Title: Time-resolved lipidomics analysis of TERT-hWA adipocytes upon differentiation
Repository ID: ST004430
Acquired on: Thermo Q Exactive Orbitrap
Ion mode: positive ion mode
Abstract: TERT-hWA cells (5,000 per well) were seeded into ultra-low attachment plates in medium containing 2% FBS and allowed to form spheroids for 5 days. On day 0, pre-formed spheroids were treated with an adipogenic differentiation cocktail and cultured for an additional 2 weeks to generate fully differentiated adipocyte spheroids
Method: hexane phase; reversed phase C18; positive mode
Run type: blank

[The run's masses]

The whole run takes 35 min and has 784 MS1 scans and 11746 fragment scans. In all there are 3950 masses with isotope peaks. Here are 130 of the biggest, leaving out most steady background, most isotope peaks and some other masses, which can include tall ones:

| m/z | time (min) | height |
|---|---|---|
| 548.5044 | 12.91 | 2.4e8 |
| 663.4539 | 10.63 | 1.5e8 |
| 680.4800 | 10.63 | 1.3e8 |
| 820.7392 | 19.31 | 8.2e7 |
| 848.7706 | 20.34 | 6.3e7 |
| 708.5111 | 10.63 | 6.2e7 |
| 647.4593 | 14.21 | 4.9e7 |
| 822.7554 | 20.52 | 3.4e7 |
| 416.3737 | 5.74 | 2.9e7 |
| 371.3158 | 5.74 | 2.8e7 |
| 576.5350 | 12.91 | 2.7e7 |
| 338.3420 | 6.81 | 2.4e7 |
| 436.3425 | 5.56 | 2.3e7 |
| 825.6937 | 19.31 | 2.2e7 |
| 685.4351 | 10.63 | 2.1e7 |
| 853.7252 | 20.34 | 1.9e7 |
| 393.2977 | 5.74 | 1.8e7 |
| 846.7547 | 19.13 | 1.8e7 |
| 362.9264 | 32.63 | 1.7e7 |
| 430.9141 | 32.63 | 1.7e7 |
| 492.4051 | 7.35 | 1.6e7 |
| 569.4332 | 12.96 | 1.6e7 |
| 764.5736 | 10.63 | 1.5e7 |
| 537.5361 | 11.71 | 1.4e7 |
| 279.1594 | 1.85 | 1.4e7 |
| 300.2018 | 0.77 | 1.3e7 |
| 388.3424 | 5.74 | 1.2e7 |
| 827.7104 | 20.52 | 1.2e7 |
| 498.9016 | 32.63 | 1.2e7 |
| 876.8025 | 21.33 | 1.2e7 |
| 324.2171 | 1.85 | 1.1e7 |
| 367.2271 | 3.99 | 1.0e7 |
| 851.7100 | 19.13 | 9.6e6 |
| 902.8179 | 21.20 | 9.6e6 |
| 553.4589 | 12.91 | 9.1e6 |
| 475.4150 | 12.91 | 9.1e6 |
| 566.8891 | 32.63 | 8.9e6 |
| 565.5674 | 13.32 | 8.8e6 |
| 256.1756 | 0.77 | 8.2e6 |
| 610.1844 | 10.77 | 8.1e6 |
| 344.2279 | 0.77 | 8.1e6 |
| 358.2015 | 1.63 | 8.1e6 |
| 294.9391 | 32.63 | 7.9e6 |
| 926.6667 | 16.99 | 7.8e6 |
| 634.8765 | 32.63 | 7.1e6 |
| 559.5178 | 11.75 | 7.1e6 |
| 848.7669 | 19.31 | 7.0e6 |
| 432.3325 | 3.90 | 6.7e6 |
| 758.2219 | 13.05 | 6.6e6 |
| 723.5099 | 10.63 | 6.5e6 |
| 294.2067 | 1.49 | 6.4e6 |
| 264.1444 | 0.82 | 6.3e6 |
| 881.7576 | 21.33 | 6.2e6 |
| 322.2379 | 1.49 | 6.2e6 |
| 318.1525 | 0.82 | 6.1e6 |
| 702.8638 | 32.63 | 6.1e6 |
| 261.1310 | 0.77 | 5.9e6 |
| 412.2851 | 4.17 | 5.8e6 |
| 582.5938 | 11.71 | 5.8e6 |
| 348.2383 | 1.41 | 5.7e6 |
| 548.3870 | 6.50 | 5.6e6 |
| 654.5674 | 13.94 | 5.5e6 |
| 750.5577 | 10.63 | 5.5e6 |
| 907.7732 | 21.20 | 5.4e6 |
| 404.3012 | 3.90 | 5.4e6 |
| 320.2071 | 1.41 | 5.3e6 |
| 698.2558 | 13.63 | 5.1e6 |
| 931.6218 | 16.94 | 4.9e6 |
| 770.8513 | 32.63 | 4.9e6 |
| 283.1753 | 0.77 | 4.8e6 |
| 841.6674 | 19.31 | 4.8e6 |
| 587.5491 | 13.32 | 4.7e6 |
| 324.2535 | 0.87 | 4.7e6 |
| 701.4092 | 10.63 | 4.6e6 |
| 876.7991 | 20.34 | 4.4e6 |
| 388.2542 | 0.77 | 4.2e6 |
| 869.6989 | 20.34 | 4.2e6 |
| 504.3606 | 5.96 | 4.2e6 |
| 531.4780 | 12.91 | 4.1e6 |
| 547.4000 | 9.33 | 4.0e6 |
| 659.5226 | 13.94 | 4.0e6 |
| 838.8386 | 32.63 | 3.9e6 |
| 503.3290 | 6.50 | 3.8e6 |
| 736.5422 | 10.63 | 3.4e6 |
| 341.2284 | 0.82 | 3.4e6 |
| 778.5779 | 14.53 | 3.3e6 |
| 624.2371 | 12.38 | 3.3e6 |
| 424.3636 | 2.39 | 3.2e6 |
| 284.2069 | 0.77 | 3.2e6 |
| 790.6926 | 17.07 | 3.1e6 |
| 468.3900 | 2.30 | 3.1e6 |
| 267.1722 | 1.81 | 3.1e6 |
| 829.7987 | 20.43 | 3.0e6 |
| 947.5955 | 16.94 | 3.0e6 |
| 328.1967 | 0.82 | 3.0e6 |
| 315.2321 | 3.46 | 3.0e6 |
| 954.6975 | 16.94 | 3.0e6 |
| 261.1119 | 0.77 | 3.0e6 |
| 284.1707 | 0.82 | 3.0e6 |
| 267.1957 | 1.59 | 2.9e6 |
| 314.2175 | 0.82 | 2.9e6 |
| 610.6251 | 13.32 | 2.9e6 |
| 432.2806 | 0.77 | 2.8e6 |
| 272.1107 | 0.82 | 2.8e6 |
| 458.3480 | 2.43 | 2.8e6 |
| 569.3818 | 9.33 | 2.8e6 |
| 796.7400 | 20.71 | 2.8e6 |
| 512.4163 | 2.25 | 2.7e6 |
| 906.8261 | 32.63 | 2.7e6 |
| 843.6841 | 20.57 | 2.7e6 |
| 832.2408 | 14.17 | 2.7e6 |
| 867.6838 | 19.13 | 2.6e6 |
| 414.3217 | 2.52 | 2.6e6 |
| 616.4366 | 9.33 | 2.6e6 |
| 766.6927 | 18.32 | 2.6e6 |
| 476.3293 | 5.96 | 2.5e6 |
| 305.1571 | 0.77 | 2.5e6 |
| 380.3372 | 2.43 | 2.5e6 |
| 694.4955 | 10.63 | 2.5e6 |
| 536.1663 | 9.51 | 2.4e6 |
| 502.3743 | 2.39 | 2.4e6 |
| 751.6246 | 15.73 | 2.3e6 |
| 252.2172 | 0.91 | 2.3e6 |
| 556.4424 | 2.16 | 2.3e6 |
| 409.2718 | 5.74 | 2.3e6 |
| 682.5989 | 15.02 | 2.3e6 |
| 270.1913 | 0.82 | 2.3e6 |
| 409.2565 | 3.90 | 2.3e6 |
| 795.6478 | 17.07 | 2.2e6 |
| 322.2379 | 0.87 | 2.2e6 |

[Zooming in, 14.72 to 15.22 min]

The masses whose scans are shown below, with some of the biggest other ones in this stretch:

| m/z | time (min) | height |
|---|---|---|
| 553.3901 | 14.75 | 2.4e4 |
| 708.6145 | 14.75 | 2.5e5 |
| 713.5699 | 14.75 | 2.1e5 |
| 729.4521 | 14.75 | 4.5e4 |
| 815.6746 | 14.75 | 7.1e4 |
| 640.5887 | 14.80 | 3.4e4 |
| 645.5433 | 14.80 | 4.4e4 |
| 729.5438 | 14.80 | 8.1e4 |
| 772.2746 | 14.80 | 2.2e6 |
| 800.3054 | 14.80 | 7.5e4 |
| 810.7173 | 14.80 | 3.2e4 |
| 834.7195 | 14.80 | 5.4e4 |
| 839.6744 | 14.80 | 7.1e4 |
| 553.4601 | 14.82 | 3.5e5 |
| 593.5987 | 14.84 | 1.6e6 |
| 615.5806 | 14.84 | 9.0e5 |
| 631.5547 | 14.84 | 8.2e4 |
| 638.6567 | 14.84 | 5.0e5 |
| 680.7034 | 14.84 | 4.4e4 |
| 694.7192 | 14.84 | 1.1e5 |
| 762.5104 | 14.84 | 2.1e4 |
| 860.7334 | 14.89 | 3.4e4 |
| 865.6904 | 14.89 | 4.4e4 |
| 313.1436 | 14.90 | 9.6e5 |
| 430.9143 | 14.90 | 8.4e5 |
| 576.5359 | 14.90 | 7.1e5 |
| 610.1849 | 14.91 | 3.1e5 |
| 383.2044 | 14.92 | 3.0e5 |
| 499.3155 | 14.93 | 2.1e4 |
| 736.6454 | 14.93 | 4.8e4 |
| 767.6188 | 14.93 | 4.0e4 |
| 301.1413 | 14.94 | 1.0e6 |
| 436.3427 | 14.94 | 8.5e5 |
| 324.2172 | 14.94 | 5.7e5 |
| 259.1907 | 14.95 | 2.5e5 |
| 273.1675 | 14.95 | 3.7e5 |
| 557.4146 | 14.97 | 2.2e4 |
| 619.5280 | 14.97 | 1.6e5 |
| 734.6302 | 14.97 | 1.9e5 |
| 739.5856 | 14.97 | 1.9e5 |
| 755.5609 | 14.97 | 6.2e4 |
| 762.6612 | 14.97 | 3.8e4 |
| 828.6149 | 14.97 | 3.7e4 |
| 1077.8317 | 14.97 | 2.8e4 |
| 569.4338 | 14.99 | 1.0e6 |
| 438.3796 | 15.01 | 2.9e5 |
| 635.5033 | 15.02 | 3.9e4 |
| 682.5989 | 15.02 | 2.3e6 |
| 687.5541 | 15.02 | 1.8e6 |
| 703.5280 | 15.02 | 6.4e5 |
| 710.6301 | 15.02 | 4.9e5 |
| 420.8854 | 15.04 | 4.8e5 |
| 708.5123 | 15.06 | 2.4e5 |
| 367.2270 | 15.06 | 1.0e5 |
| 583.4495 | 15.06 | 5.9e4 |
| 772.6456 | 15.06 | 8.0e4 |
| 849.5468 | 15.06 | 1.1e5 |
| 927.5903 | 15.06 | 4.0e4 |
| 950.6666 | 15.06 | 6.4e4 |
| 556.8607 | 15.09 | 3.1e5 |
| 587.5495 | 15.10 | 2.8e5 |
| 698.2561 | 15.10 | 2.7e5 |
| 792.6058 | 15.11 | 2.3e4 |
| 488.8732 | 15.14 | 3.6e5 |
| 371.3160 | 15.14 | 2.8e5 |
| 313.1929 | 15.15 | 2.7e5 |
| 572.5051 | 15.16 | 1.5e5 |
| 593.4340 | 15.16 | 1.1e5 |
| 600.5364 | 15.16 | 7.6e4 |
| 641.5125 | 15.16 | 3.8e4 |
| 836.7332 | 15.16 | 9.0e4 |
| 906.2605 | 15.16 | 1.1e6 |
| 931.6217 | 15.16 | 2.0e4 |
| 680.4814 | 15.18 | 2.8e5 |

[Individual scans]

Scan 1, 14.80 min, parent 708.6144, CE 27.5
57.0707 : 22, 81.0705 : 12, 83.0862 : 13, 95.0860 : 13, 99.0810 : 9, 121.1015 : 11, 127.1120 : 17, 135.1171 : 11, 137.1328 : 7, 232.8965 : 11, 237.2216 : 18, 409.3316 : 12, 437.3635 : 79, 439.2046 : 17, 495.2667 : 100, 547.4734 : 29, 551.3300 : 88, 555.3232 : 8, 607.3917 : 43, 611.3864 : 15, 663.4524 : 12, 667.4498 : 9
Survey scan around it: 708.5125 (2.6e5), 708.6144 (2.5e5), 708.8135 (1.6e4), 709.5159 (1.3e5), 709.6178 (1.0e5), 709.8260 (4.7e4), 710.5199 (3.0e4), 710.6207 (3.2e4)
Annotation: Ion formula probably C43H82NO6+. Much of the strong signal is not assigned to this ion. The spectrum may be mixed.

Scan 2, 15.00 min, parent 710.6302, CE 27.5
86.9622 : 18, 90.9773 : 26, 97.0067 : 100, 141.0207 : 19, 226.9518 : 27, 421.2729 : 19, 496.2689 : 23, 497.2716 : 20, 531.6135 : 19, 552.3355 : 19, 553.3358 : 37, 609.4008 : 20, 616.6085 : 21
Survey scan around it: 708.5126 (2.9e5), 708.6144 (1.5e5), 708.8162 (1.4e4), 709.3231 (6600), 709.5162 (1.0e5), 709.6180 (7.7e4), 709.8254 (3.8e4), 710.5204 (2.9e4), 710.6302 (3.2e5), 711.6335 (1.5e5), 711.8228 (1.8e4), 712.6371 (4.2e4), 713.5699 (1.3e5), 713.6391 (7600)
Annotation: Ion formula probably C43H84NO6+. A better scan would help confirm this. Much of the strong signal is not assigned to this ion.

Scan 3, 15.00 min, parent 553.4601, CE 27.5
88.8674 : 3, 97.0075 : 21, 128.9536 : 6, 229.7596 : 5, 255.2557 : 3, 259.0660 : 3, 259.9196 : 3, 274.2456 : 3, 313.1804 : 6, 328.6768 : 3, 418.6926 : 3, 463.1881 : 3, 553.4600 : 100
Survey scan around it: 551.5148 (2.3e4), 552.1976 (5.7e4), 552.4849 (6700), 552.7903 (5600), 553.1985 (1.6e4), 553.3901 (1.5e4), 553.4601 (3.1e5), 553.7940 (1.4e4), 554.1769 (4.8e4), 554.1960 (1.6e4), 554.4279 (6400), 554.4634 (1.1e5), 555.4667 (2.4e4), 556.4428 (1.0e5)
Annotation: Composition C35H62NaO3+; not identified further. Another ion of the same compound would help confirm this.

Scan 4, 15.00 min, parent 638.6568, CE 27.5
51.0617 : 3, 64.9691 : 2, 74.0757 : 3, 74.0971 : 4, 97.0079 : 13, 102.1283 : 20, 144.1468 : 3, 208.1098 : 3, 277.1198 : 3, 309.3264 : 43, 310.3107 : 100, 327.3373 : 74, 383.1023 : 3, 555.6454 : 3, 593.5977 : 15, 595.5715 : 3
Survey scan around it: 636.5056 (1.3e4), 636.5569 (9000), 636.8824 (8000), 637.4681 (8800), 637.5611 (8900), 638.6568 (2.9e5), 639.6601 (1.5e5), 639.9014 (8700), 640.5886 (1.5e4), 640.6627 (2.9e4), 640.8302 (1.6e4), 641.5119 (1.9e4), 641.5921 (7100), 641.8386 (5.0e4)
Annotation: Candidate ion formulas, none certain: C40H84N3O2+ 0.56. If C40H84N3O2+: assigned product ions: 593.5977 C38H77N2O2+, 327.3373 C20H43N2O+, 310.3107 C20H40NO+, 309.3264 C20H41N2+, 102.1283 C6H16N+. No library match.

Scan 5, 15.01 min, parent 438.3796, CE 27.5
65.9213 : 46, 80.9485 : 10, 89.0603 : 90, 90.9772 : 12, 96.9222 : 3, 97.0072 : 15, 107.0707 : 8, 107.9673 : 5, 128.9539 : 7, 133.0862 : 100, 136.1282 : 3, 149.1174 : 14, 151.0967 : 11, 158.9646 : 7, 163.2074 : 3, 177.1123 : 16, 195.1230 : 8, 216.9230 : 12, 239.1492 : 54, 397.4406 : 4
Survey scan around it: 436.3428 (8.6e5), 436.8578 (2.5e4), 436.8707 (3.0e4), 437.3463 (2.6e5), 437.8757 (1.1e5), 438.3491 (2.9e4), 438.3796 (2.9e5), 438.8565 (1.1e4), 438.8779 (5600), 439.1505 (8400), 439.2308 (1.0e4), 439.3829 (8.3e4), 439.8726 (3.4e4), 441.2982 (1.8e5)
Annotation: Ion C23H52NO6+, likely [M+NH4]+ of C23H48O6; structure open. (p = 0.85). Class: Organooxygen compounds.
Ranked candidates for C23H48O6 [M+NH4]+:
  2-[2-[2-[2-(2-tridecoxyethoxy)ethoxy]ethoxy]ethoxy]ethanol, CCCCCCCCCCCCCOCCOCCOCCOCCOCCO: 20%
  CCCCCCCCCCCC(C)OCCOCCOCCOCCOCCO (in silico): 8%
  not listed: 72%
Peak assignments:
  107.0707 C4H11O3+
  149.1174 C7H17O3+
  151.0967 C6H15O4+
  195.1230 C8H19O5+
  239.1492 C10H23O6+

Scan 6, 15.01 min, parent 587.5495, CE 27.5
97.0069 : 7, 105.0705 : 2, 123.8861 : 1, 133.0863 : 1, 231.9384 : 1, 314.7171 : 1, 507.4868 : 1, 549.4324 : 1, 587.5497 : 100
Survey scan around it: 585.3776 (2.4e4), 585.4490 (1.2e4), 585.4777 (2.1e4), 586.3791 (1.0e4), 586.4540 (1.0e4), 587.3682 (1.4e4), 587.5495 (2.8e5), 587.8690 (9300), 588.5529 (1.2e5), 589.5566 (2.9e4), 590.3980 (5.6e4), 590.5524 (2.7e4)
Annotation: Composition C36H72N2NaO2+; not identified further. Another ion of the same compound would help confirm this.

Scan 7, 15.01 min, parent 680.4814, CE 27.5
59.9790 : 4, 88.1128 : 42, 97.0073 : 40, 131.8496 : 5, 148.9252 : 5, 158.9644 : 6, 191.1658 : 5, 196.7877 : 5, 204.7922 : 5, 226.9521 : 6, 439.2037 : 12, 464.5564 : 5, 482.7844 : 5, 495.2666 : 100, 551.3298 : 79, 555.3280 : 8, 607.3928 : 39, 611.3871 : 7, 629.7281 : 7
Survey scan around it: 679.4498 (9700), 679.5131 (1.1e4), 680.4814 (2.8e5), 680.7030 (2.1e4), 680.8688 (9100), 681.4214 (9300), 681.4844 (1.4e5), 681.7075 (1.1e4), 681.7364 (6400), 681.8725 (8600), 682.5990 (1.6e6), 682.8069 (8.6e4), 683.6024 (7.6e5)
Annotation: Ion formula probably C42H67NO4P+. (p = 0.56).
Peak assignments:
  439.2037 C26H32O4P+
  495.2666 C30H40O4P+
  551.3298 C34H48O4P+
  607.3928 C38H56O4P+

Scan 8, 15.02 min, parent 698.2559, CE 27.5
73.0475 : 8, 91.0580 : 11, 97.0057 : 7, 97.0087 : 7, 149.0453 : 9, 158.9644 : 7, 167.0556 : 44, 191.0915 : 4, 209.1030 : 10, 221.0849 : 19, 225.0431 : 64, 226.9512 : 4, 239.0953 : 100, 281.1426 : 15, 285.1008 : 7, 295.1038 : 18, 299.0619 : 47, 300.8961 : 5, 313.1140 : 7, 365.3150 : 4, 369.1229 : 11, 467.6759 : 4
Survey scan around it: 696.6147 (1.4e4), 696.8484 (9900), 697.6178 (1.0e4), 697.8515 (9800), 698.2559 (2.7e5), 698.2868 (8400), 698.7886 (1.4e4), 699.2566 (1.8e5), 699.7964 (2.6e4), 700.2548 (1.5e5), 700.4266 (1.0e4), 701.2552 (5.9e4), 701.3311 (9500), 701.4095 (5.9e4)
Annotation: Likely siloxane background ion. (p = 0.95)

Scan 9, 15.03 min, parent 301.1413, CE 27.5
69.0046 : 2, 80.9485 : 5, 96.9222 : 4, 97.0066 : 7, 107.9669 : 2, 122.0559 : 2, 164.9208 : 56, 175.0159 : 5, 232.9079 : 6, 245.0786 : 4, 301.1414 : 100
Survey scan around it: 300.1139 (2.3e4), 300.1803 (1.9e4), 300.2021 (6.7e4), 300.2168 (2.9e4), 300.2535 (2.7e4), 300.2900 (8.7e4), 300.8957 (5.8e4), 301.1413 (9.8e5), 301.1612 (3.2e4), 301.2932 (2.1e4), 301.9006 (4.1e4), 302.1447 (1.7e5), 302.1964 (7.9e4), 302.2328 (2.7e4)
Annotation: Composition C16H22NaO4+; not identified further. Another ion of the same compound would help confirm this.

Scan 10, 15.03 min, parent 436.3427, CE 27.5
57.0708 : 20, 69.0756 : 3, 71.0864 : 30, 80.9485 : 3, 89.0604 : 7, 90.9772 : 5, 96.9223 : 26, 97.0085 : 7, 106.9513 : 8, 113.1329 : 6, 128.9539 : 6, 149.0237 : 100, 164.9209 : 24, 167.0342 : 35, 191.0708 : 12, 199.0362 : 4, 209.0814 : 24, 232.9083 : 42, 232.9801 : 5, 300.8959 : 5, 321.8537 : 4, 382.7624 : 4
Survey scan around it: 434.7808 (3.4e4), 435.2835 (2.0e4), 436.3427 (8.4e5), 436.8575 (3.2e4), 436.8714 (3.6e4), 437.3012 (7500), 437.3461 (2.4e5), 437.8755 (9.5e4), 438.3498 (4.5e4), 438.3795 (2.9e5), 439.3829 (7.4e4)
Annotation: [M+NH4]+ of C26H42O4; a weak lead is Diisononyl phthalate, CC(C)CCCCCCOC(=O)c1ccccc1C(=O)OCCCCCCC(C)C or something close to it. (p = 0.67). Class: Benzene and substituted derivatives.
Ranked candidates for C26H42O4 [M+NH4]+:
  Diisononyl phthalate, CC(C)CCCCCCOC(=O)c1ccccc1C(=O)OCCCCCCC(C)C: 27%
  3-O-pentadecyl 1-O-propyl benzene-1,3-dicarboxylate, CCCCCCCCCCCCCCCOC(=O)c1cccc(C(=O)OCCC)c1: 3%
  Dinonyl phthalate, CCCCCCCCCOC(=O)c1ccccc1C(=O)OCCCCCCCCC: 3%
  Octyl decyl phthalate, CCCCCCCCCCOC(=O)c1ccccc1C(=O)OCCCCCCCC: 3%
  not listed: 64%
Peak assignments:
  57.0708 C4H9+
  71.0864 C5H11+
  113.1329 C8H17+
  149.0237 C8H5O3+
  167.0342 C8H7O4+
  191.0708 C11H11O3+
  209.0814 C11H13O4+

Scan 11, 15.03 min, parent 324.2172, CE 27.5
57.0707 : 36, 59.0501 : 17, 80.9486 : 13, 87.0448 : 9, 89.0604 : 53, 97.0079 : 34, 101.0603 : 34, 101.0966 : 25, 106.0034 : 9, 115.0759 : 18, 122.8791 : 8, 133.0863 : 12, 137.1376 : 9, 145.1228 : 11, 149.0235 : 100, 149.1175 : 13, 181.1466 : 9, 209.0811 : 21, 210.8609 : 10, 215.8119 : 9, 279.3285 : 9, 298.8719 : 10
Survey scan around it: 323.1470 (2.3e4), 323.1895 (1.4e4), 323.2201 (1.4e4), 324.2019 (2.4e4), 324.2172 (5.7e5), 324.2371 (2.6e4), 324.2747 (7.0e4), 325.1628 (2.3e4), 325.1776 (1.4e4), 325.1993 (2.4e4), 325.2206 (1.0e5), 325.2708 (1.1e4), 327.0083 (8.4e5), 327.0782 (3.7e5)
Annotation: [M+NH4]+ of C18H26O4; a weak lead is Dipentyl phthalate, CCCCCOC(=O)c1ccccc1C(=O)OCCCCC or something close to it. (p = 0.57).
Peak assignments:
  57.0707 C4H9+
  59.0501 C3H7O+
  87.0448 C4H7O2+
  101.0603 C5H9O2+
  101.0966 C6H13O+
  115.0759 C6H11O2+
  145.1228 C8H17O2+
  149.0235 C8H5O3+
  149.1175 C7H17O3+
  209.0811 C11H13O4+

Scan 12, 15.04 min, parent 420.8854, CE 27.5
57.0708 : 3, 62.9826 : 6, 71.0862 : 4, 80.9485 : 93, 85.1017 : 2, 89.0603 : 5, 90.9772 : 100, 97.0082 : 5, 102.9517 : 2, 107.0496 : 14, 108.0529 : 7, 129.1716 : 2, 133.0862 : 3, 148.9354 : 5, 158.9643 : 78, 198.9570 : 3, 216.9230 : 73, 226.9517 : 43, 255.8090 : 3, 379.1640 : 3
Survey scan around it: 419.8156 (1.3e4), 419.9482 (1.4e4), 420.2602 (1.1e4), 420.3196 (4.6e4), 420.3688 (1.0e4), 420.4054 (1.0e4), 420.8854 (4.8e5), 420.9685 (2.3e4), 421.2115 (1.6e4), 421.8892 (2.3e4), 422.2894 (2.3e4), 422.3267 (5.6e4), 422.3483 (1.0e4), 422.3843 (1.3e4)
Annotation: Likely inorganic or metal-containing ion. (p = 0.80)

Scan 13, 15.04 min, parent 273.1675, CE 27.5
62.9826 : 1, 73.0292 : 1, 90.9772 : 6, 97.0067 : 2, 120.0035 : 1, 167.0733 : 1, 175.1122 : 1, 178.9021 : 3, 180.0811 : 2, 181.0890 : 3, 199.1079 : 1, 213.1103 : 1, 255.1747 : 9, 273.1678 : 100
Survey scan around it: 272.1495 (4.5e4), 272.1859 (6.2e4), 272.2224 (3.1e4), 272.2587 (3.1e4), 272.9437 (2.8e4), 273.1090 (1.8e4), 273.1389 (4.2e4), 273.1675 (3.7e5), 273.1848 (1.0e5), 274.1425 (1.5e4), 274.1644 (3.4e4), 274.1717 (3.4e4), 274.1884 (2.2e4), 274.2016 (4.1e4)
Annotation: Composition C12H26NaO5+; not identified further. Another ion of the same compound would help confirm this.

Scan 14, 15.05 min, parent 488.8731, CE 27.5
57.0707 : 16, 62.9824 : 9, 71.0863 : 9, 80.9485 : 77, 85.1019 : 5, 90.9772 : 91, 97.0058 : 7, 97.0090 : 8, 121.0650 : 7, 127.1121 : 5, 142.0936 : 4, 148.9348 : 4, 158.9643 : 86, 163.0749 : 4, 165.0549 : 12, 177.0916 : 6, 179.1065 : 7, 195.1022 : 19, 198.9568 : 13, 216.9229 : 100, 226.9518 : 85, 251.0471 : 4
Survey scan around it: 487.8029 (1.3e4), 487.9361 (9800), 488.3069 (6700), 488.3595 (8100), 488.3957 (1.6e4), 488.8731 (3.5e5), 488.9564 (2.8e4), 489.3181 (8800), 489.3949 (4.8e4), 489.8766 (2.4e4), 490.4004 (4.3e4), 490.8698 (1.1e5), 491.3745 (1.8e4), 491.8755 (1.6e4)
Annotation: Likely inorganic or metal-containing ion. (p = 0.80)

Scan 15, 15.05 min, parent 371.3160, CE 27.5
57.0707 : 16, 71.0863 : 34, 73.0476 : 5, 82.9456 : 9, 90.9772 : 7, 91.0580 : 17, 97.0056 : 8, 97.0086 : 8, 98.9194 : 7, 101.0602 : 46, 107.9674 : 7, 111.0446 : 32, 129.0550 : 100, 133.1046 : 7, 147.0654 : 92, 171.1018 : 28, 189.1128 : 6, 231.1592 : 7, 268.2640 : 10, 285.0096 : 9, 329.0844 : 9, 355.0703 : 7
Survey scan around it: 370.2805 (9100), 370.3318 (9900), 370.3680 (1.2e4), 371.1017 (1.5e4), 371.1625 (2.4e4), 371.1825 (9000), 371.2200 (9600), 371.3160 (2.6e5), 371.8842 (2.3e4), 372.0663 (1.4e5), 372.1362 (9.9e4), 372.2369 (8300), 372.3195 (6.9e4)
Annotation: [M+H]+ of C22H42O4; best candidate, uncertain: Di(2-ethylhexyl) adipate, CCCCC(CC)COC(=O)CCCCC(=O)OCC(CC)CCCC. (p = 0.67). Class: Fatty Acyls.
Ranked candidates for C22H42O4 [M+H]+:
  Di(2-ethylhexyl) adipate, CCCCC(CC)COC(=O)CCCCC(=O)OCC(CC)CCCC: 67%
  Dioctyl adipate, CCCCCCCCOC(=O)CCCCC(=O)OCCCCCCCC: 8%
  not listed: 25%
Peak assignments:
  57.0707 C4H9+
  71.0863 C5H11+
  101.0602 C5H9O2+
  111.0446 C6H7O2+
  129.0550 C6H9O3+
  147.0654 C6H11O4+
  171.1018 C9H15O3+
  189.1128 C9H17O4+
  231.1592 C12H23O4+

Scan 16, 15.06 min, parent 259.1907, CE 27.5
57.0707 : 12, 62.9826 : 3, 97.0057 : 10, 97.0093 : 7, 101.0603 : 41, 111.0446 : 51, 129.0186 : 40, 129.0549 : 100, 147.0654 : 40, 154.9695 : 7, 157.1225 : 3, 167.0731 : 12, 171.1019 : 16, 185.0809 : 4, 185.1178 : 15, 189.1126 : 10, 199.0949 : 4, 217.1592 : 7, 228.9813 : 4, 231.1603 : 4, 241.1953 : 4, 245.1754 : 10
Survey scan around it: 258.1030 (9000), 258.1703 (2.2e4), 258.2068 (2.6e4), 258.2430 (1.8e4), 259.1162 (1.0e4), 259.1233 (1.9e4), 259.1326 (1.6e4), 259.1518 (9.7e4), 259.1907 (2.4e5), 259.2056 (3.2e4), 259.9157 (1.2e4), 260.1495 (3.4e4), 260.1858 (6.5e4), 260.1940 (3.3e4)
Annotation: Ion C14H27O4+, likely [M+H]+ of C14H26O4; structure open. (p = 1.00). Class: Fatty Acyls.
Peak assignments:
  57.0707 C4H9+
  101.0603 C5H9O2+
  111.0446 C6H7O2+
  129.0549 C6H9O3+
  147.0654 C6H11O4+
  171.1019 C9H15O3+
  185.1178 C10H17O3+
  189.1126 C9H17O4+
  245.1754 C13H25O4+

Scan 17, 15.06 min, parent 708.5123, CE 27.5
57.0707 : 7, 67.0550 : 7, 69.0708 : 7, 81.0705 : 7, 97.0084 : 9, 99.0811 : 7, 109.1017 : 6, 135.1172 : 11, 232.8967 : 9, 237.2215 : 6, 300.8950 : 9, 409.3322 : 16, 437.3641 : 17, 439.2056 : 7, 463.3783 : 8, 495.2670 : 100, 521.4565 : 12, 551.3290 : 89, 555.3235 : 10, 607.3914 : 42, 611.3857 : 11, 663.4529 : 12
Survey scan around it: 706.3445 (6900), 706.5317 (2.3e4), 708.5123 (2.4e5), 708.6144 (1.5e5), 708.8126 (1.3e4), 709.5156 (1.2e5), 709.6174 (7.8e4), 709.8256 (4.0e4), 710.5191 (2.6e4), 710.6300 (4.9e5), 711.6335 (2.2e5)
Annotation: Fragments with one fitting formula: 135.1172 C10H15+, 109.1017 C8H13+, 99.0811 C6H11O+, 81.0705 C6H9+. Candidate ion formulas, none certain: C44H71NO4P+ 0.35. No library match.

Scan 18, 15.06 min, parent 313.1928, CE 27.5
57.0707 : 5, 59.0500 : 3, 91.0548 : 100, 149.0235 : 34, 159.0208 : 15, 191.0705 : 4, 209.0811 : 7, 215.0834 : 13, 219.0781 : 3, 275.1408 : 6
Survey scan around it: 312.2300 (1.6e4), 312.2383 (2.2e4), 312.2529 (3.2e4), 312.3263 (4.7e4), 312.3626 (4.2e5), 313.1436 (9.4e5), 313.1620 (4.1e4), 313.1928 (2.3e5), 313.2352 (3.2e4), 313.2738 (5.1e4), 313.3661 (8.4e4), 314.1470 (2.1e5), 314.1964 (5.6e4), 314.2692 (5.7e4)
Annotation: Fragments with one fitting formula: 91.0548 C7H7+. Candidate ion formulas, none certain: C17H30O3P+ 0.31. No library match. The spectrum may be mixed.

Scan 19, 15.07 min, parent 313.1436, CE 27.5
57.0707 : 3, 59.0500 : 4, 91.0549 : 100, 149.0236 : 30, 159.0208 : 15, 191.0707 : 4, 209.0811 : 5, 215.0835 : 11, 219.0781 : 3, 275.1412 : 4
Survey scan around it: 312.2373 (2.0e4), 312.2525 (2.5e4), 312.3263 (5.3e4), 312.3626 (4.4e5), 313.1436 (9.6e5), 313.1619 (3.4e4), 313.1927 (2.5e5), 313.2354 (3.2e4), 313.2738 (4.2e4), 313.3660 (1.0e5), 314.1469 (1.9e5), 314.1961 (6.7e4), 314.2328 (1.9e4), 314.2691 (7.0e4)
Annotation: Likely Benzyl butyl phthalate, CCCCOC(=O)c1ccccc1C(=O)OCc1ccccc1 or a close isomer (C19H20O4, [M+H]+). (p = 0.83). Class: Benzene and substituted derivatives.
Peak assignments:
  59.0500 C3H7O+
  91.0549 C7H7+
  149.0236 C8H5O3+
  191.0707 C11H11O3+
  209.0811 C11H13O4+

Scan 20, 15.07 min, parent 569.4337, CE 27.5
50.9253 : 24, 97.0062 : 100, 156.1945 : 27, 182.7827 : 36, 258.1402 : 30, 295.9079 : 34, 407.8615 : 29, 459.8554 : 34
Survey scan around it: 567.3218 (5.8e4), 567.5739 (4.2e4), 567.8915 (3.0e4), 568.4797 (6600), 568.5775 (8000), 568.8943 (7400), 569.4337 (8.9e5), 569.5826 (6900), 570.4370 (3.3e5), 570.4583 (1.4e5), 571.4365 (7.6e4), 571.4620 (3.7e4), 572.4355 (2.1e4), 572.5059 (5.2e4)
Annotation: Composition C35H62KO3+; not identified further. Another ion of the same compound would help confirm this. Much of the strong signal is not assigned to this ion.

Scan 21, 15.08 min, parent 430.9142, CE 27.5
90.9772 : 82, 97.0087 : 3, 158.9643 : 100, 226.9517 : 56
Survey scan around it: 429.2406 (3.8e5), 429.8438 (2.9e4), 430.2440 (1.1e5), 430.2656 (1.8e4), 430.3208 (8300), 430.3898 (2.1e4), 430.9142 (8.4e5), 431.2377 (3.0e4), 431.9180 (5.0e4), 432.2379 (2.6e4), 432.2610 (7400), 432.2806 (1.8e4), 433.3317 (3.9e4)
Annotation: Likely salt cluster ion. (p = 0.84)

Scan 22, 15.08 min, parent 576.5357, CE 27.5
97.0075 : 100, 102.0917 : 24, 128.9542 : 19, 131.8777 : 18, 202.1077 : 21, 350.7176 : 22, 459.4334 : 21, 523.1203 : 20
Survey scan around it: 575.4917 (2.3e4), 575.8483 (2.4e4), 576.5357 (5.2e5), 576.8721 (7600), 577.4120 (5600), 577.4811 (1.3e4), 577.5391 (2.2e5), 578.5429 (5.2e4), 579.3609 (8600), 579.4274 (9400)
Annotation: Ion formula probably C37H70NO3+. A better scan would help confirm this. Much of the strong signal is not assigned to this ion.

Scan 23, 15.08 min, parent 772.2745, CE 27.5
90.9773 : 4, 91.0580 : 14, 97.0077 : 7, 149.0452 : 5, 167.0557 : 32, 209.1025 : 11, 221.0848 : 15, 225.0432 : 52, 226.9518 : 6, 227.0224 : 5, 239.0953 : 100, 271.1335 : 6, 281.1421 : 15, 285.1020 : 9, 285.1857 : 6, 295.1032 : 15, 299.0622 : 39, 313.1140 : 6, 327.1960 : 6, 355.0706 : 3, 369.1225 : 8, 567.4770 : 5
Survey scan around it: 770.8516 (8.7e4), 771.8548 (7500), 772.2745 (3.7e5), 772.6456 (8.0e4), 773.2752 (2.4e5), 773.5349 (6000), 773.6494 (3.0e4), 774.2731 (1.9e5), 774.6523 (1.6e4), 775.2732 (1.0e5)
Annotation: Likely siloxane background ion. (p = 0.95)

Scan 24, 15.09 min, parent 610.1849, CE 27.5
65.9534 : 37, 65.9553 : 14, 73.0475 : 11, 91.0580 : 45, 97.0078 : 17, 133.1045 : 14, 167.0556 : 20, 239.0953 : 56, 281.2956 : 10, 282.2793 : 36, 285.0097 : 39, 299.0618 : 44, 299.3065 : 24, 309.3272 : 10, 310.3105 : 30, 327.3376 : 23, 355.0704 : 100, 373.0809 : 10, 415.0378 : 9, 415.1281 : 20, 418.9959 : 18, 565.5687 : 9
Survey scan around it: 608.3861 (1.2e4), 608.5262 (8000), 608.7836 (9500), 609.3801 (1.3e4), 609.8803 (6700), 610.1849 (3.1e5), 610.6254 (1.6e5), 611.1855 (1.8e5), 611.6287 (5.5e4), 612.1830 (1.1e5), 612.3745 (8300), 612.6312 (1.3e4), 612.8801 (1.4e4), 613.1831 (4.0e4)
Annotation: Likely siloxane background ion. (p = 0.95)

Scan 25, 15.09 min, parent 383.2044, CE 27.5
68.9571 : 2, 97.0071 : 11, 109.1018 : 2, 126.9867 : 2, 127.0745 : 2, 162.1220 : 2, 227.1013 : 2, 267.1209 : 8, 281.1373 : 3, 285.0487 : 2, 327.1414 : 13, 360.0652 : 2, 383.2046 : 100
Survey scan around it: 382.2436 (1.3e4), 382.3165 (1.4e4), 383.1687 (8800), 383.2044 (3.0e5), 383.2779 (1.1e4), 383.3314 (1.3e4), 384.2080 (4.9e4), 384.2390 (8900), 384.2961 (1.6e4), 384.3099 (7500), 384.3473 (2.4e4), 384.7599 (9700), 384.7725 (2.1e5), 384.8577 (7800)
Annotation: [M+Na]+ of C18H32O7, probably Tributyl citrate, CCCCOC(=O)CC(O)(CC(=O)OCCCC)C(=O)OCCCC. (p = 0.79). Class: Carboxylic acids and derivatives. A better scan would help confirm this.
Ranked candidates for C18H32O7 [M+Na]+:
  Tributyl citrate, CCCCOC(=O)CC(O)(CC(=O)OCCCC)C(=O)OCCCC: 79%
  tris(2-methylpropyl) 2-hydroxypropane-1,2,3-tricarboxylate, CC(C)COC(=O)CC(O)(CC(=O)OCC(C)C)C(=O)OCC(C)C: 6%
  not listed: 15%
Peak assignments:
  109.1018 C8H13+
  267.1209 C12H20NaO5+
  281.1373 C13H22NaO5+
  327.1414 C14H24NaO7+
  383.2046 precursor

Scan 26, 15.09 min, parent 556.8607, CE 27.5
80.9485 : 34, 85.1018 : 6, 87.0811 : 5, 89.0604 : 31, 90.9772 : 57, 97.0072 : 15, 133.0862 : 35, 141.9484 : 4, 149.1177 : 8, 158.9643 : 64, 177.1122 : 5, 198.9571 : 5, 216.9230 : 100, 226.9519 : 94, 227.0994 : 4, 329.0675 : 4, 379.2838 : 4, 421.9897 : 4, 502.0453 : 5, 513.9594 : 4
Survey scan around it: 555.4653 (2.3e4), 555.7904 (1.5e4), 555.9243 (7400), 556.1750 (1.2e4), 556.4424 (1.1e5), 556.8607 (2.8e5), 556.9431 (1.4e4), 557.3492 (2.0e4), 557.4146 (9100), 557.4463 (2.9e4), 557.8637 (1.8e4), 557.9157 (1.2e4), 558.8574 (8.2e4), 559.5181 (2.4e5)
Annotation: Likely inorganic or metal-containing ion. (p = 0.80)

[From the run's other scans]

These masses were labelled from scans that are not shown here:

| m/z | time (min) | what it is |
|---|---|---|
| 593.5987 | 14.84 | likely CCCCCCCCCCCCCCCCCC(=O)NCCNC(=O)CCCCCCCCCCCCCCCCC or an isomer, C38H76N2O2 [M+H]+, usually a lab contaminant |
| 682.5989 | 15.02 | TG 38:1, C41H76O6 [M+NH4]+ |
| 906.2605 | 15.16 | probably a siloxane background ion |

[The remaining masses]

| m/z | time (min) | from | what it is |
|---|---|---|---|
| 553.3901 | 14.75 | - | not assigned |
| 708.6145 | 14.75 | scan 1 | tentatively C43H82NO6+ (the spectrum may be mixed), which with 713.5699 and 729.5438 fits [M+NH4]+ of C43H78O6 |
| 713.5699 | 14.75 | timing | probably [M+Na]+ of the molecule that gives 708.6145 (tentatively C43H78O6) |
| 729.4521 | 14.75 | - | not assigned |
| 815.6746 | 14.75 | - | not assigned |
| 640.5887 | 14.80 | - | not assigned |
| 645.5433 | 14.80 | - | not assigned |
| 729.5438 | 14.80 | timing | probably [M+K]+ of the molecule that gives 708.6145 (tentatively C43H78O6) |
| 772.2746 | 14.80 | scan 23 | probably a siloxane background ion |
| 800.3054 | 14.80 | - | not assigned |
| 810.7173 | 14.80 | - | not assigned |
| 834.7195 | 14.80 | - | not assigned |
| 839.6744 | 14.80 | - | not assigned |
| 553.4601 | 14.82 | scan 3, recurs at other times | probably C35H62NaO3+ (perhaps background, or a peak's tail) |
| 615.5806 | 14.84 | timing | probably [M+Na]+ of the molecule that gives 593.5987 (C38H76N2O2), usually a lab contaminant |
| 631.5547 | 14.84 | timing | probably [M+K]+ of the molecule that gives 593.5987 (C38H76N2O2), usually a lab contaminant |
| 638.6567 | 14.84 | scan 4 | not assigned |
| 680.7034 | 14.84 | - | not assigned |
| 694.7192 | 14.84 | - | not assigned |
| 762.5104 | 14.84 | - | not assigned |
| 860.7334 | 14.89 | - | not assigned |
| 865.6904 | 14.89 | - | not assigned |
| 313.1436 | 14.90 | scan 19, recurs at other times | likely Benzyl butyl phthalate or an isomer, C19H20O4 [M+H]+, usually a lab contaminant (perhaps background, or a peak's tail) |
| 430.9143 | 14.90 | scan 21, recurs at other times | probably a salt cluster ion (perhaps background, or a peak's tail) |
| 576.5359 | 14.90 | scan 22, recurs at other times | tentatively C37H70NO3+ (the spectrum may be mixed) (perhaps background, or a peak's tail) |
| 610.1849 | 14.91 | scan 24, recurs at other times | probably a siloxane background ion (perhaps background, or a peak's tail) |
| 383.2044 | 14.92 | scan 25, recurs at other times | likely Tributyl citrate, C18H32O7 [M+Na]+, usually a lab contaminant (perhaps background, or a peak's tail) |
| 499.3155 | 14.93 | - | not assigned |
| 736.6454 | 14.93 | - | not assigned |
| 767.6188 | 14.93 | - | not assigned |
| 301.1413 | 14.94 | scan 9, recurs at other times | probably C16H22NaO4+ (perhaps background, or a peak's tail) |
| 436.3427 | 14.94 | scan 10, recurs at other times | tentatively Diisononyl phthalate or an isomer, C26H42O4 [M+NH4]+, usually a lab contaminant (perhaps background, or a peak's tail) |
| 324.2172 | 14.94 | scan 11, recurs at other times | tentatively Dipentyl phthalate or an isomer, C18H26O4 [M+NH4]+, usually a lab contaminant (perhaps background, or a peak's tail) |
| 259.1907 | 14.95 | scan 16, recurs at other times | probably C14H26O4 [M+H]+ (perhaps background, or a peak's tail) |
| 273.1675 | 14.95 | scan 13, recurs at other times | probably C12H26NaO5+ (perhaps background, or a peak's tail) |
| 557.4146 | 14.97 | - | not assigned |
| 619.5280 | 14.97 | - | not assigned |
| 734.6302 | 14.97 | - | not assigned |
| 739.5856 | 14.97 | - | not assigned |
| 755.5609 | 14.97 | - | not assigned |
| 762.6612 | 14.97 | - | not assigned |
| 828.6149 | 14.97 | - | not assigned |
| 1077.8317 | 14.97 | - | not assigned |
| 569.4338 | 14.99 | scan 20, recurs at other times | probably C35H62KO3+ (the spectrum may be mixed) (perhaps background, or a peak's tail) |
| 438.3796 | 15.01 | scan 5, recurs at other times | probably C23H48O6 [M+NH4]+ (perhaps background, or a peak's tail) |
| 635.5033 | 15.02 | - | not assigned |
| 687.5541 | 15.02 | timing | probably [M+Na]+ of the molecule that gives 682.5989 (TG 38:1) |
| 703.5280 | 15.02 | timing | probably [M+K]+ of the molecule that gives 682.5989 (TG 38:1) |
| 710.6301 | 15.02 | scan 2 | tentatively C43H84NO6+ (the spectrum may be mixed) |
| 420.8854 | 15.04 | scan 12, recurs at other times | probably an inorganic or metal-containing ion (perhaps background, or a peak's tail) |
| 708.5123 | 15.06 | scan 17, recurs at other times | not assigned (perhaps background, or a peak's tail) |
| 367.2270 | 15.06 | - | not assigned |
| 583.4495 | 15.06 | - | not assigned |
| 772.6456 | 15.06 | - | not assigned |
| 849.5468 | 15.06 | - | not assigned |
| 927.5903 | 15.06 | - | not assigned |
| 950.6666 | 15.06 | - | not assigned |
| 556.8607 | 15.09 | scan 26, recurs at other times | probably an inorganic or metal-containing ion (perhaps background, or a peak's tail) |
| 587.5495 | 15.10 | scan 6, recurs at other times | probably C36H72N2NaO2+ (perhaps background, or a peak's tail) |
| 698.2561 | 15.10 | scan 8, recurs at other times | probably a siloxane background ion (perhaps background, or a peak's tail) |
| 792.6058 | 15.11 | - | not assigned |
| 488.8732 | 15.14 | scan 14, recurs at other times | probably an inorganic or metal-containing ion (perhaps background, or a peak's tail) |
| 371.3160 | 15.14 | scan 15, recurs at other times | tentatively Di(2-ethylhexyl) adipate, C22H42O4 [M+H]+, usually a lab contaminant (perhaps background, or a peak's tail) |
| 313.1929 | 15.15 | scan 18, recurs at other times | not assigned (perhaps background, or a peak's tail) |
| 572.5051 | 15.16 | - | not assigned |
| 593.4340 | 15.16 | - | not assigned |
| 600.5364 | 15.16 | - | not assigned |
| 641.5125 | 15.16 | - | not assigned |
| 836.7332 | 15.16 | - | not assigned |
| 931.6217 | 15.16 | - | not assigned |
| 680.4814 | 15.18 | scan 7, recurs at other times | tentatively C42H67NO4P+ (perhaps background, or a peak's tail) |

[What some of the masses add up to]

- At 14.75 min, 3 masses probably come from one molecule, C43H78O6: 708.6145 [M+NH4]+, 713.5699 [M+Na]+ and 729.5438 [M+K]+.
- At 14.84 min, 3 masses probably come from one molecule, likely CCCCCCCCCCCCCCCCCC(=O)NCCNC(=O)CCCCCCCCCCCCCCCCC or an isomer (C38H76N2O2), usually a lab contaminant: 593.5987 [M+H]+, 615.5806 [M+Na]+ and 631.5547 [M+K]+.
- At 15.02 min, 3 masses probably come from one molecule, TG 38:1 (C41H76O6): 682.5989 [M+NH4]+, 687.5541 [M+Na]+ and 703.5280 [M+K]+.